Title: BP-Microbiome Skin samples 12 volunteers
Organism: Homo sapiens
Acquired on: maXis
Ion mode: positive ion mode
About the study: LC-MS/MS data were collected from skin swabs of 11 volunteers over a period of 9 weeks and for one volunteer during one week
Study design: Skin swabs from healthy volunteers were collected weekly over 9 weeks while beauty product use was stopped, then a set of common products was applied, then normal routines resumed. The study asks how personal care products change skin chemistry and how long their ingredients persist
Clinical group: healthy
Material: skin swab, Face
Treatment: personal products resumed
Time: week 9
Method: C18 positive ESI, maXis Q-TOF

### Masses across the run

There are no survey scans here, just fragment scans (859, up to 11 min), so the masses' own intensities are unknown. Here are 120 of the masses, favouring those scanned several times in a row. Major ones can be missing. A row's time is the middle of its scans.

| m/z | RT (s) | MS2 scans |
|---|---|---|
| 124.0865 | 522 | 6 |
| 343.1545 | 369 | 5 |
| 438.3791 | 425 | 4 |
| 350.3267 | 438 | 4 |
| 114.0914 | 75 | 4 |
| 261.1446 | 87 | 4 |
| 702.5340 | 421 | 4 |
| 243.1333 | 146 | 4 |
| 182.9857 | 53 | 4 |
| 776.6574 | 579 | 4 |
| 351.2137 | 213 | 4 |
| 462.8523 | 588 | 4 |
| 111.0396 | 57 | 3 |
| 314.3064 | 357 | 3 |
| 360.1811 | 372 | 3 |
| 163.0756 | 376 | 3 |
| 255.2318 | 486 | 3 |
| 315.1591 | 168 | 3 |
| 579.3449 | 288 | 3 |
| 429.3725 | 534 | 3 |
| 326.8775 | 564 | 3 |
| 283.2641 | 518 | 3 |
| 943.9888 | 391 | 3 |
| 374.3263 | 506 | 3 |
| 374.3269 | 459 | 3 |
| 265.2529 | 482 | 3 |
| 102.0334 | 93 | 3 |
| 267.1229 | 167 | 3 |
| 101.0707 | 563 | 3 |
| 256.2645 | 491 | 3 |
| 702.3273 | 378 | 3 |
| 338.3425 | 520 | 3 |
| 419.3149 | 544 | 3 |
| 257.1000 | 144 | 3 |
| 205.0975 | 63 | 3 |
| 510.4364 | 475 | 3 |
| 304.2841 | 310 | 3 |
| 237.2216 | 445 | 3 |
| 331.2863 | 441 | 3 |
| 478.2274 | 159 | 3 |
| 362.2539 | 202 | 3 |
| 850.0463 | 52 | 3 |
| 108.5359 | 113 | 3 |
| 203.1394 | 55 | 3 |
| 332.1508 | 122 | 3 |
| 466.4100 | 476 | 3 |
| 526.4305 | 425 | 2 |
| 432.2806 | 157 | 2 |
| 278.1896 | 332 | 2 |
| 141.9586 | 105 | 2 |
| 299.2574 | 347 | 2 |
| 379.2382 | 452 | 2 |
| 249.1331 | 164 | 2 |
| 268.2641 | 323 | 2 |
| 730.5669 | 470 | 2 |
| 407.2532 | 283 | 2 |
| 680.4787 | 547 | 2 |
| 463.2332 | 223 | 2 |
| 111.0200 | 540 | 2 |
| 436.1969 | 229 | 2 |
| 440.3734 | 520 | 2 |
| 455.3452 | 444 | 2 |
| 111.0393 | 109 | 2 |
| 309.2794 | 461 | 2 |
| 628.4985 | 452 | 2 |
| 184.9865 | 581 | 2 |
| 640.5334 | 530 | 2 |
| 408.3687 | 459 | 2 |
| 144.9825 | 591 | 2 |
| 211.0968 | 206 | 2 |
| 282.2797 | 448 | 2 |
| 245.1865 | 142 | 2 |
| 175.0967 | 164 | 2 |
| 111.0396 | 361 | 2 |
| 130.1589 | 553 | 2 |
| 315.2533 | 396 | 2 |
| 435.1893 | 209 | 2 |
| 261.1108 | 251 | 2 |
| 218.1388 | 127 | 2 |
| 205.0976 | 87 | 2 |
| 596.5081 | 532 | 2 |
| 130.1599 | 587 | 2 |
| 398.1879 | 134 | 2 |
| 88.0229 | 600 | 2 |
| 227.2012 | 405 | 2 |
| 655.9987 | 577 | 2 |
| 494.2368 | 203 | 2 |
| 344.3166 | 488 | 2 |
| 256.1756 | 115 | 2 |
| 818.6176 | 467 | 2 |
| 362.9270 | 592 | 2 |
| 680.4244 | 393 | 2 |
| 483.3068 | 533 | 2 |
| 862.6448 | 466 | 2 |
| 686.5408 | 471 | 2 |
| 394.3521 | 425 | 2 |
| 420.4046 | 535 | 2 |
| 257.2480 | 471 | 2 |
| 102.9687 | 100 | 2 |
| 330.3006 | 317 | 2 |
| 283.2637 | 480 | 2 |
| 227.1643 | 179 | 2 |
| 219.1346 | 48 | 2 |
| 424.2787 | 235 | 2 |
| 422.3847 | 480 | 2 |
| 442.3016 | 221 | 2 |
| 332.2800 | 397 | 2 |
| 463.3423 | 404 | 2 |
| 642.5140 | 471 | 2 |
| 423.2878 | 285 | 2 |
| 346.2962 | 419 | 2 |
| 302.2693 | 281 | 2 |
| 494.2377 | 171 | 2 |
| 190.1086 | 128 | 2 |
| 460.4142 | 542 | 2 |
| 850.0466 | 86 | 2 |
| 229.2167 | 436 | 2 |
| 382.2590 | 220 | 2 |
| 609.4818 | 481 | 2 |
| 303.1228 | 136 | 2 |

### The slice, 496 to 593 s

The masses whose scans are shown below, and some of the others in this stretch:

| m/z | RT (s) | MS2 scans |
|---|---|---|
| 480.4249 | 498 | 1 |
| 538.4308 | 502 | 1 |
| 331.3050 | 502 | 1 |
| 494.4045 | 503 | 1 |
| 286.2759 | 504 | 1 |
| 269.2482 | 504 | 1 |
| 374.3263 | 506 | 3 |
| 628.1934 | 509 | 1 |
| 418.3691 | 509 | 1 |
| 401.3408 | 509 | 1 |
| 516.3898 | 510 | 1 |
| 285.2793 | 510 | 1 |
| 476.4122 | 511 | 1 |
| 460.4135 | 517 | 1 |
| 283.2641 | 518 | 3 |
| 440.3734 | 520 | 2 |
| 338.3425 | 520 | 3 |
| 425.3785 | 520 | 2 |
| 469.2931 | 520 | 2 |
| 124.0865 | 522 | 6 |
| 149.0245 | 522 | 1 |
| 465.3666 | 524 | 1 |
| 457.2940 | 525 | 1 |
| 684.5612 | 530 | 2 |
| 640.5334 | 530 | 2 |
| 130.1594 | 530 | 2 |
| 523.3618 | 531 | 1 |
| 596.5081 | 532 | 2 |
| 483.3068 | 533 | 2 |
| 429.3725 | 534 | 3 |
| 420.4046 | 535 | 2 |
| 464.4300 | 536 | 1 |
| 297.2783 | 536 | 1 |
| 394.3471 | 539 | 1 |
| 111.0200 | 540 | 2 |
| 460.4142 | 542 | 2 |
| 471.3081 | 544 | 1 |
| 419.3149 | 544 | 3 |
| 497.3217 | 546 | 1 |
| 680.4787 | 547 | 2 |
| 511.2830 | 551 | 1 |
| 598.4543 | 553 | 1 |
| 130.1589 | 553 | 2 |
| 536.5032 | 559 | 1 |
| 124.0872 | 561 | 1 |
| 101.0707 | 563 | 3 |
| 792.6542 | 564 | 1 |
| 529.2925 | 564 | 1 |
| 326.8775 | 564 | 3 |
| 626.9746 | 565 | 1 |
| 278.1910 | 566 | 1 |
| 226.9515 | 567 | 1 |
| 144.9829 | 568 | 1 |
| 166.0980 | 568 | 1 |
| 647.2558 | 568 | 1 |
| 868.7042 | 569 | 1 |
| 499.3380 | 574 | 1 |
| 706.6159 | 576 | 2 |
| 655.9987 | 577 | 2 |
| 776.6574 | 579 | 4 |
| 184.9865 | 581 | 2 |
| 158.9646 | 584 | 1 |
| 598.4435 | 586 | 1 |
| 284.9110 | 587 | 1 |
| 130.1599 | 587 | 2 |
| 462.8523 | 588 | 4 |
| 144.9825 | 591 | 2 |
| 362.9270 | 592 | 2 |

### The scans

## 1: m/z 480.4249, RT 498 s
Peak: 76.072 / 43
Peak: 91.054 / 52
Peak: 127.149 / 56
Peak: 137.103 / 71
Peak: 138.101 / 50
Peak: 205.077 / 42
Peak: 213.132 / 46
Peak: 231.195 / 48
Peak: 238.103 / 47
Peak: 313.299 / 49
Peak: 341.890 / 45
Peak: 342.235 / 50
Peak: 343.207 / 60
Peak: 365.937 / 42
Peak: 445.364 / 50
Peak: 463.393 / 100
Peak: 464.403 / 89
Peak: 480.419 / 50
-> By mass alone: 127.149 C9H19+, 91.054 C7H7+.

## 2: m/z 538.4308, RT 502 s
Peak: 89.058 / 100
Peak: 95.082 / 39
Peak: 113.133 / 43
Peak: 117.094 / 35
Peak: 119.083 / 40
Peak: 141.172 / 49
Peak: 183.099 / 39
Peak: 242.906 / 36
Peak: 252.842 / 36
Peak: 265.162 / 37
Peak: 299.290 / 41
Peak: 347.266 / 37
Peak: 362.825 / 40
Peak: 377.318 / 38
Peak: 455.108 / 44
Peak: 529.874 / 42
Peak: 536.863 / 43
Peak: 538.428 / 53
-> By mass alone: 113.133 C8H17+, 89.058 C4H9O2+.

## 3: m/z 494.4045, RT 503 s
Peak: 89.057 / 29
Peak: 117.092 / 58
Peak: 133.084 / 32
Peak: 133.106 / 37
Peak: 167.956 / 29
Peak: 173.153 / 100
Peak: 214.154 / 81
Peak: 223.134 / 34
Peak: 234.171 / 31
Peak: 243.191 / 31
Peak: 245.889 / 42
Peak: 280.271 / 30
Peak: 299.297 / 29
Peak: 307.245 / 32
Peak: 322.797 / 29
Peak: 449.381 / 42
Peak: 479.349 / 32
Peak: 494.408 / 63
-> Ion formula probably C26H56NO7+. The call may need more than this one scan.
Peak formulas, by exact mass: 117.092 = C6H13O2+ | 173.153 = C10H21O2+ | 223.134 = C13H19O3+ | 234.171 = C11H24NO4+ | 299.297 = C19H39O2+ | 307.245 = C16H35O5+ | 449.381 = C25H53O6+ | 494.408 = C26H56NO7+ (precursor)

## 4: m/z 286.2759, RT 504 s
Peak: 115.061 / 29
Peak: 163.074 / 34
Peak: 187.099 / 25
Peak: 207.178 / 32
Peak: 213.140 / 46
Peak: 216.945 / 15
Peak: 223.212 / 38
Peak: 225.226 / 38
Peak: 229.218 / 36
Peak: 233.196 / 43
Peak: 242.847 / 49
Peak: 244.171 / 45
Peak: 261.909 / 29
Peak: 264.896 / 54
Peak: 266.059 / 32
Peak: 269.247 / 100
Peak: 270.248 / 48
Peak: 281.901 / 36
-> Ion formula probably C17H36NO2+. A better scan would help confirm this. Some main peaks are unassigned, so the spectrum may be mixed.

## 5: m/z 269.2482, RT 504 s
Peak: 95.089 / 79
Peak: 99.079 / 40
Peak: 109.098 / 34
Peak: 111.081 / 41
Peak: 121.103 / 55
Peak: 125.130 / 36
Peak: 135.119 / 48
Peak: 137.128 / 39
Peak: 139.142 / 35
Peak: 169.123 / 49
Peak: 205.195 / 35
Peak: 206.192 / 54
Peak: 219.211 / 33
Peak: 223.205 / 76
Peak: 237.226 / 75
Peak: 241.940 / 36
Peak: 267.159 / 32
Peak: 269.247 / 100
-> Ion formula probably C17H33O2+. Some main peaks are unassigned, so the spectrum may be mixed.

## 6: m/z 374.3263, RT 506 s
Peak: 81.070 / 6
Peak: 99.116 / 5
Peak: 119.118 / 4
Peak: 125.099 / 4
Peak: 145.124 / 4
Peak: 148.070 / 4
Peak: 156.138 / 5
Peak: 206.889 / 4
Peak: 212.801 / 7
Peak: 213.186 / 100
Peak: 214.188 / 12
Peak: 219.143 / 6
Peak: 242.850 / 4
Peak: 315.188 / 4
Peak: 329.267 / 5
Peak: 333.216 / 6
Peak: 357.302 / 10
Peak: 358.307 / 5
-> Ion formula probably C21H44NO4+.
Candidates for C21H40O4 [M+NH4]+, with the chance of each: CCCCC(CC)C(=O)OCC(C)(C)COC(=O)C(CC)CCCC 0.17 | CCCCC(CC)C(=O)OC(OC(=O)C(CC)CCCC)C(C)(C)C 0.06 | 5-octanoyloxypentyl octanoate, CCCCCCCC(=O)OCCCCCOC(=O)CCCCCCC 0.05 | CC(C)CCCCC(=O)OCC(C)(C)COC(=O)CCCCC(C)C 0.05 | (2,2-dimethyl-3-octanoyloxypropyl) octanoate, CCCCCCCC(=O)OCC(C)(C)COC(=O)CCCCCCC 0.05 | not listed 0.62
Peak formulas, by exact mass: 81.070 = C6H9+ | 99.116 = C7H15+ | 156.138 = C9H18NO+ | 213.186 = C13H25O2+ | 329.267 = C19H37O4+ | 357.302 = C21H41O4+

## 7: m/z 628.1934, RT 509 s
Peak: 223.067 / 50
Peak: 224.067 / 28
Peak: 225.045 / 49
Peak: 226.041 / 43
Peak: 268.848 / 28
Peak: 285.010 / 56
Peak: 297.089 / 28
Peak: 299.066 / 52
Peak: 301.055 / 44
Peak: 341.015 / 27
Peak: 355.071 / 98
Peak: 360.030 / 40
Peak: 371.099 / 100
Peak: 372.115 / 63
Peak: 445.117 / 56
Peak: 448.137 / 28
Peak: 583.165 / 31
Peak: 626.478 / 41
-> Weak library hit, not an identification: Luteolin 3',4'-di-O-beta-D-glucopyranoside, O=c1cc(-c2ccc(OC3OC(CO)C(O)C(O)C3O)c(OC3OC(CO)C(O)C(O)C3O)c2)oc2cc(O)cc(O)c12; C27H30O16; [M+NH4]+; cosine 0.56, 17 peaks.

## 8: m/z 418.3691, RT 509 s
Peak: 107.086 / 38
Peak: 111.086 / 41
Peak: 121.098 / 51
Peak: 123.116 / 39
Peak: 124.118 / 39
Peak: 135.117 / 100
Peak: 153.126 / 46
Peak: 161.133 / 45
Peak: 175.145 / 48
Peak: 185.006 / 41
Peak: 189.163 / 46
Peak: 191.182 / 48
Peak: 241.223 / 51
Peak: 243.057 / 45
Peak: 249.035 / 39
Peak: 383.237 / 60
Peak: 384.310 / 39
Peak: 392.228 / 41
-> Ion formula probably C27H48NO2+. Some main peaks are unassigned, so the spectrum may be mixed.

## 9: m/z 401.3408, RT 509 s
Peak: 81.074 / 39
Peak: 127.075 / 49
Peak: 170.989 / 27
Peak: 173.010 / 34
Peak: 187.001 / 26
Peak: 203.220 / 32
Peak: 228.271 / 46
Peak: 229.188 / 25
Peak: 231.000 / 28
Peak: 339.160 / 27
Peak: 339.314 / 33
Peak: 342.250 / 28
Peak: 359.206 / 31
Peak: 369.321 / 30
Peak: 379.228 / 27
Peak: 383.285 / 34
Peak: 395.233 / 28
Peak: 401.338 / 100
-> Ion formula probably C27H45O2+. A better scan would help confirm this. Some main peaks are unassigned, so the spectrum may be mixed.

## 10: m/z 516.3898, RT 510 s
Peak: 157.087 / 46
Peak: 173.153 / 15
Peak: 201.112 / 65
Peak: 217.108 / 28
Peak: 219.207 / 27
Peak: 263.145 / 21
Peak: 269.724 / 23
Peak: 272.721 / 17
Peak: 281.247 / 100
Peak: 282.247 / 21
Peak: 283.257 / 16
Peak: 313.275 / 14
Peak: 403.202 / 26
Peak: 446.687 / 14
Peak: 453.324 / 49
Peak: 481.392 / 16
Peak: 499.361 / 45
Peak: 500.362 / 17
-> Neutral losses: NH3 to 499.361.

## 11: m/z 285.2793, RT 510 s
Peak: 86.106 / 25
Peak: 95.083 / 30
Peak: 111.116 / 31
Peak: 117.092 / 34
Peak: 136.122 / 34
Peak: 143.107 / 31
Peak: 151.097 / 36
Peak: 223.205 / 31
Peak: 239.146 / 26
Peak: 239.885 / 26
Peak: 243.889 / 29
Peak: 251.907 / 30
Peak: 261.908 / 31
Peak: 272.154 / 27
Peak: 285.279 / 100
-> Ion formula probably C18H37O2+. A better scan would help confirm this.

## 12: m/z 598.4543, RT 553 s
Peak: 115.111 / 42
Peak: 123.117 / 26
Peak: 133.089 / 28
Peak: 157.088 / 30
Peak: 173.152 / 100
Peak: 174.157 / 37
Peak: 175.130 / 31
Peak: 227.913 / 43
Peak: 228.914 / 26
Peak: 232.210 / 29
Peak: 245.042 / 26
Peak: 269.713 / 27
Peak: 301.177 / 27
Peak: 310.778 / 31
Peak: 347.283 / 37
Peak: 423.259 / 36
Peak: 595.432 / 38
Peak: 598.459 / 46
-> By mass alone: 123.117 C9H15+.

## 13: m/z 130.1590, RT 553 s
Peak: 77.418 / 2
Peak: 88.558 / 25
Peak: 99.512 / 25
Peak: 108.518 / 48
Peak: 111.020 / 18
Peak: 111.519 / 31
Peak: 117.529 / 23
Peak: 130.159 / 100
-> Ion formula probably C8H20N+. A better scan would help confirm this. Some main peaks are unassigned, so the spectrum may be mixed.

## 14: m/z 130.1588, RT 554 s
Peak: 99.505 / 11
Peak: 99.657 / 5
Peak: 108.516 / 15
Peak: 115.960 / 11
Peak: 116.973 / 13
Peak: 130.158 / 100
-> Ion formula probably C8H20N+. A better scan would help confirm this.

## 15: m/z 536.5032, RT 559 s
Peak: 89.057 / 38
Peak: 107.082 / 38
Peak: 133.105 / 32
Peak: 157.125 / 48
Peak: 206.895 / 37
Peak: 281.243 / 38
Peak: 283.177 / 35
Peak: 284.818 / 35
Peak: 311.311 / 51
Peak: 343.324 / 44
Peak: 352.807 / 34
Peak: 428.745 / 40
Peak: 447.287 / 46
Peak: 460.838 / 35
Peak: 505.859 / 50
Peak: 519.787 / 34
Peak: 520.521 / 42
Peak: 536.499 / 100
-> Ion formula probably C34H66NO3+. A better scan would help confirm this. Some main peaks are unassigned, so the spectrum may be mixed.

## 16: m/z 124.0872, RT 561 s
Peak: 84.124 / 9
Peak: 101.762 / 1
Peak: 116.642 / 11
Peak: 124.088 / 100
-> Composition C6H10N3+; not identified further. A better scan would help confirm this.

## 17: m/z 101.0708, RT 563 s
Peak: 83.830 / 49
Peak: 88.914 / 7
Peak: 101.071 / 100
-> Ion formula probably C4H9N2O+. A better scan would help confirm this.

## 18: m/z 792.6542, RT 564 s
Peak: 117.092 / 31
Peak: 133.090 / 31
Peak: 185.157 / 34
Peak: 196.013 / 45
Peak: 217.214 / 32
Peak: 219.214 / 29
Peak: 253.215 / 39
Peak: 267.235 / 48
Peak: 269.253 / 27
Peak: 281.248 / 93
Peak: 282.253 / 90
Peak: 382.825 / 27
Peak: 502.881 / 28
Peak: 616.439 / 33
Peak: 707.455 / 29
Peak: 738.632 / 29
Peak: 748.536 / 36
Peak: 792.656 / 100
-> By mass alone: 117.092 C6H13O2+.

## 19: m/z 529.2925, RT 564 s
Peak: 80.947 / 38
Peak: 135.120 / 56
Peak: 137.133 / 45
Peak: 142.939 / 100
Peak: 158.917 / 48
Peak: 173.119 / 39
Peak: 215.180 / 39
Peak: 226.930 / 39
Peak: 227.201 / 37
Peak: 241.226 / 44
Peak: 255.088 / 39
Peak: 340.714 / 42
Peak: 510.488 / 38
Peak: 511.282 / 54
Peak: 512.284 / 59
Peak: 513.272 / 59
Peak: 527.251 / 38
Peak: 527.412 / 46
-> Neutral losses: H2O to 511.282. By mass alone: 137.133 C10H17+.

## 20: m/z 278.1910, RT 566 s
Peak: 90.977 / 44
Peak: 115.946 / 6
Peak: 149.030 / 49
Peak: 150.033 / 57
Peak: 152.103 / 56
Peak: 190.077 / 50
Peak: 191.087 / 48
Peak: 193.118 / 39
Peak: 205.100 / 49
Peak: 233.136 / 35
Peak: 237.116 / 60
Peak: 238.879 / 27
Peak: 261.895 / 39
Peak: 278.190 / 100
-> Composition C20H24N+; not identified further. A better scan would help confirm this.

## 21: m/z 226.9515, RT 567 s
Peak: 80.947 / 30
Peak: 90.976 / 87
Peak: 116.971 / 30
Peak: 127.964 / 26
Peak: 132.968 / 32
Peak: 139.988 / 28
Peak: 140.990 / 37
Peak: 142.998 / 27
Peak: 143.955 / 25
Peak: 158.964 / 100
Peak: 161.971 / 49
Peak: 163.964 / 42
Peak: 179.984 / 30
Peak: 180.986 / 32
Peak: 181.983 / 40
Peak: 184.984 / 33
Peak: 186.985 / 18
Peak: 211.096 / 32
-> Likely salt cluster ion. A better scan would help confirm this.

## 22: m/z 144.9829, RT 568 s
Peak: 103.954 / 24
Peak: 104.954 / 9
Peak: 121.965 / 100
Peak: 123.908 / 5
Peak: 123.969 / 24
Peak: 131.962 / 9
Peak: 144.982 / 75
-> Likely inorganic or metal-containing ion.

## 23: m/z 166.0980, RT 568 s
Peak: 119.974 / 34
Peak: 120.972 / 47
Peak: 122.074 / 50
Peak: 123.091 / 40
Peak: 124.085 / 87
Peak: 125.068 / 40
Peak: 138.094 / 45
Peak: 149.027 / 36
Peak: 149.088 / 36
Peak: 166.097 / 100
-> Ion formula probably C8H12N3O+. A better scan would help confirm this.

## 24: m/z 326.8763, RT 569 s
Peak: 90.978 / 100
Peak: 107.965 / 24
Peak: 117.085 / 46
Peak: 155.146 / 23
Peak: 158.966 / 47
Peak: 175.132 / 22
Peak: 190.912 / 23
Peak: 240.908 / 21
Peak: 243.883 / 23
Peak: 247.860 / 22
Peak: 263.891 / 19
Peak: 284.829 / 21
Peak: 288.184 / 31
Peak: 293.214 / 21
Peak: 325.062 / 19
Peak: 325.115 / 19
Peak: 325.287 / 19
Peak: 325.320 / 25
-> Likely inorganic or metal-containing ion. A better scan would help confirm this.

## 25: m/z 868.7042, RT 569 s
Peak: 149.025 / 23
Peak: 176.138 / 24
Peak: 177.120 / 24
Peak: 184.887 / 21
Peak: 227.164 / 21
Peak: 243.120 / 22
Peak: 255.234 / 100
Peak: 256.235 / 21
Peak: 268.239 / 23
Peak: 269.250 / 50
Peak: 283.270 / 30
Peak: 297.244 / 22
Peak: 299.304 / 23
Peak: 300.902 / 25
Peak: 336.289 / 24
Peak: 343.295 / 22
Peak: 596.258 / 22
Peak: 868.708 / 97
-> Not annotated.

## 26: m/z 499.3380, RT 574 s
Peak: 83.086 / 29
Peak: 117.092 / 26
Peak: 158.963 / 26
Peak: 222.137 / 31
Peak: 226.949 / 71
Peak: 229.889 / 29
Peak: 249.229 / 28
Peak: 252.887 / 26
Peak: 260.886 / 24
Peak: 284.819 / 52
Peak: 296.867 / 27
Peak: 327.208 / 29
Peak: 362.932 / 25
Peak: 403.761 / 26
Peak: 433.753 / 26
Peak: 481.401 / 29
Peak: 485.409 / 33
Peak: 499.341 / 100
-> Ion formula probably C29H48NaO5+. Another ion of the same compound would help confirm this. Some main peaks are unassigned, so the spectrum may be mixed.

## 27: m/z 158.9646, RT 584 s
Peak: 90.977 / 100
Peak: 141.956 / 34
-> Likely salt cluster ion. A better scan would help confirm this.

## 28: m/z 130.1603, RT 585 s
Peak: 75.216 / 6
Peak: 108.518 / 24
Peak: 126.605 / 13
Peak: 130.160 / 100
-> Ion formula probably C8H20N+. A better scan would help confirm this.

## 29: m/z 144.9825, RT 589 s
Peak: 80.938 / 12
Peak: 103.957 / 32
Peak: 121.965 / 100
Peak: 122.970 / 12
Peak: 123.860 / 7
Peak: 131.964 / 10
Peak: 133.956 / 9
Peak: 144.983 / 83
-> Ion formula probably C5H2N2NaS+. A better scan would help confirm this. Some main peaks are unassigned, so the spectrum may be mixed.

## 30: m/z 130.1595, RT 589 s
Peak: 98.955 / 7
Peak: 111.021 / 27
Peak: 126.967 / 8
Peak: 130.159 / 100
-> Ion formula probably C8H20N+. A better scan would help confirm this.

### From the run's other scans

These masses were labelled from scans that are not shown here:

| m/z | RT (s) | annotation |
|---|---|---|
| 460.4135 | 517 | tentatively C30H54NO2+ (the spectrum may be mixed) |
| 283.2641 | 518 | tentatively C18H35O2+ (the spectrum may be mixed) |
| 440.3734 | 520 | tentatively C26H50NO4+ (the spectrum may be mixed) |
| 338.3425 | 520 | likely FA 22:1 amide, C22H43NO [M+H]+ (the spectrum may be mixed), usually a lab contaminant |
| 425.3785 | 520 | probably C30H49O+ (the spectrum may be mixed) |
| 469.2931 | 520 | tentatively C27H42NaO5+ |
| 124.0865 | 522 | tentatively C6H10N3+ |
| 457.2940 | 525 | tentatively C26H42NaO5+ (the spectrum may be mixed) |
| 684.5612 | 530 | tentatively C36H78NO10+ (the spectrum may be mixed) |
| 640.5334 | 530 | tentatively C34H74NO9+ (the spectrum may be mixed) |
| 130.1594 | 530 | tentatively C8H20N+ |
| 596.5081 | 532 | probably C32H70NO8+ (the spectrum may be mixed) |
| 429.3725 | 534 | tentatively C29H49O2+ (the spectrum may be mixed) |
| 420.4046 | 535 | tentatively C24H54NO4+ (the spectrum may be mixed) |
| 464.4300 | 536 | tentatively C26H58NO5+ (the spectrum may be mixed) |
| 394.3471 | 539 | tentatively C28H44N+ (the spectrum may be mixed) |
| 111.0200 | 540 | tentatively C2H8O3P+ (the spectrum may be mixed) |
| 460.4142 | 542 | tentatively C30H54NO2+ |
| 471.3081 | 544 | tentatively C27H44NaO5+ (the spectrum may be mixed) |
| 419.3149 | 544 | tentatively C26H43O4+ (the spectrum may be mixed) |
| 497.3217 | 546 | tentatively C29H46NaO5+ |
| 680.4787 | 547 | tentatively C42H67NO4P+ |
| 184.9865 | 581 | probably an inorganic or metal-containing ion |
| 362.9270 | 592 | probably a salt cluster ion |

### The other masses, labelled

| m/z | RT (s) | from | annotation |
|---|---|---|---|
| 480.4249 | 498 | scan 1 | unknown |
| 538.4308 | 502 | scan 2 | unknown |
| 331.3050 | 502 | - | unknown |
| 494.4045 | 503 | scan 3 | tentatively C26H56NO7+ |
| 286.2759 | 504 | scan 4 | tentatively C17H36NO2+ (the spectrum may be mixed) |
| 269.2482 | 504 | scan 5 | tentatively C17H33O2+ (the spectrum may be mixed) |
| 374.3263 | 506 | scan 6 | tentatively C21H44NO4+ |
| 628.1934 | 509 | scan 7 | unknown |
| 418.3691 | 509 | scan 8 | tentatively C27H48NO2+ (the spectrum may be mixed) |
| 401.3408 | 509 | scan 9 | tentatively C27H45O2+ (the spectrum may be mixed) |
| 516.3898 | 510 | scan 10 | unknown |
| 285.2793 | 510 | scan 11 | tentatively C18H37O2+ |
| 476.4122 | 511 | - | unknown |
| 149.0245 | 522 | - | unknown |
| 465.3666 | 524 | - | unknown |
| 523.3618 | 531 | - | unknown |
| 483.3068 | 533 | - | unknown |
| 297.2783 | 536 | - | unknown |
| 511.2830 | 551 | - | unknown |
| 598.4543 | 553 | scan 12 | unknown |
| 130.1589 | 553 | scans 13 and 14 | tentatively C8H20N+ (the spectrum may be mixed) |
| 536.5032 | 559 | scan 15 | tentatively C34H66NO3+ (the spectrum may be mixed) |
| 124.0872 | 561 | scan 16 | probably C6H10N3+ |
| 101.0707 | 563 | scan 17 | tentatively C4H9N2O+ |
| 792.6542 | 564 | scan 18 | unknown |
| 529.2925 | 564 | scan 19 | unknown |
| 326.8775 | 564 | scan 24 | probably an inorganic or metal-containing ion |
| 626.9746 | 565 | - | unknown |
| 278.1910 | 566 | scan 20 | probably C20H24N+ |
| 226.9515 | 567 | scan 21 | probably a salt cluster ion |
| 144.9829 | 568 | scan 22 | probably an inorganic or metal-containing ion |
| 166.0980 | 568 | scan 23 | tentatively C8H12N3O+ |
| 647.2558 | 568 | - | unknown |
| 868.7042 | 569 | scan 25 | unknown |
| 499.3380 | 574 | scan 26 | tentatively C29H48NaO5+ (the spectrum may be mixed) |
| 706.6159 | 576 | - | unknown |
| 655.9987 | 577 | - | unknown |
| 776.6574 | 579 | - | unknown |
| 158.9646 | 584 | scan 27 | probably a salt cluster ion |
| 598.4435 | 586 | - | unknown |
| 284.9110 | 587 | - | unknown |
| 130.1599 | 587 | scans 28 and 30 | tentatively C8H20N+ |
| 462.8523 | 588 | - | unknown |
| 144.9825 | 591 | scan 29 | tentatively C5H2N2NaS+ (the spectrum may be mixed) |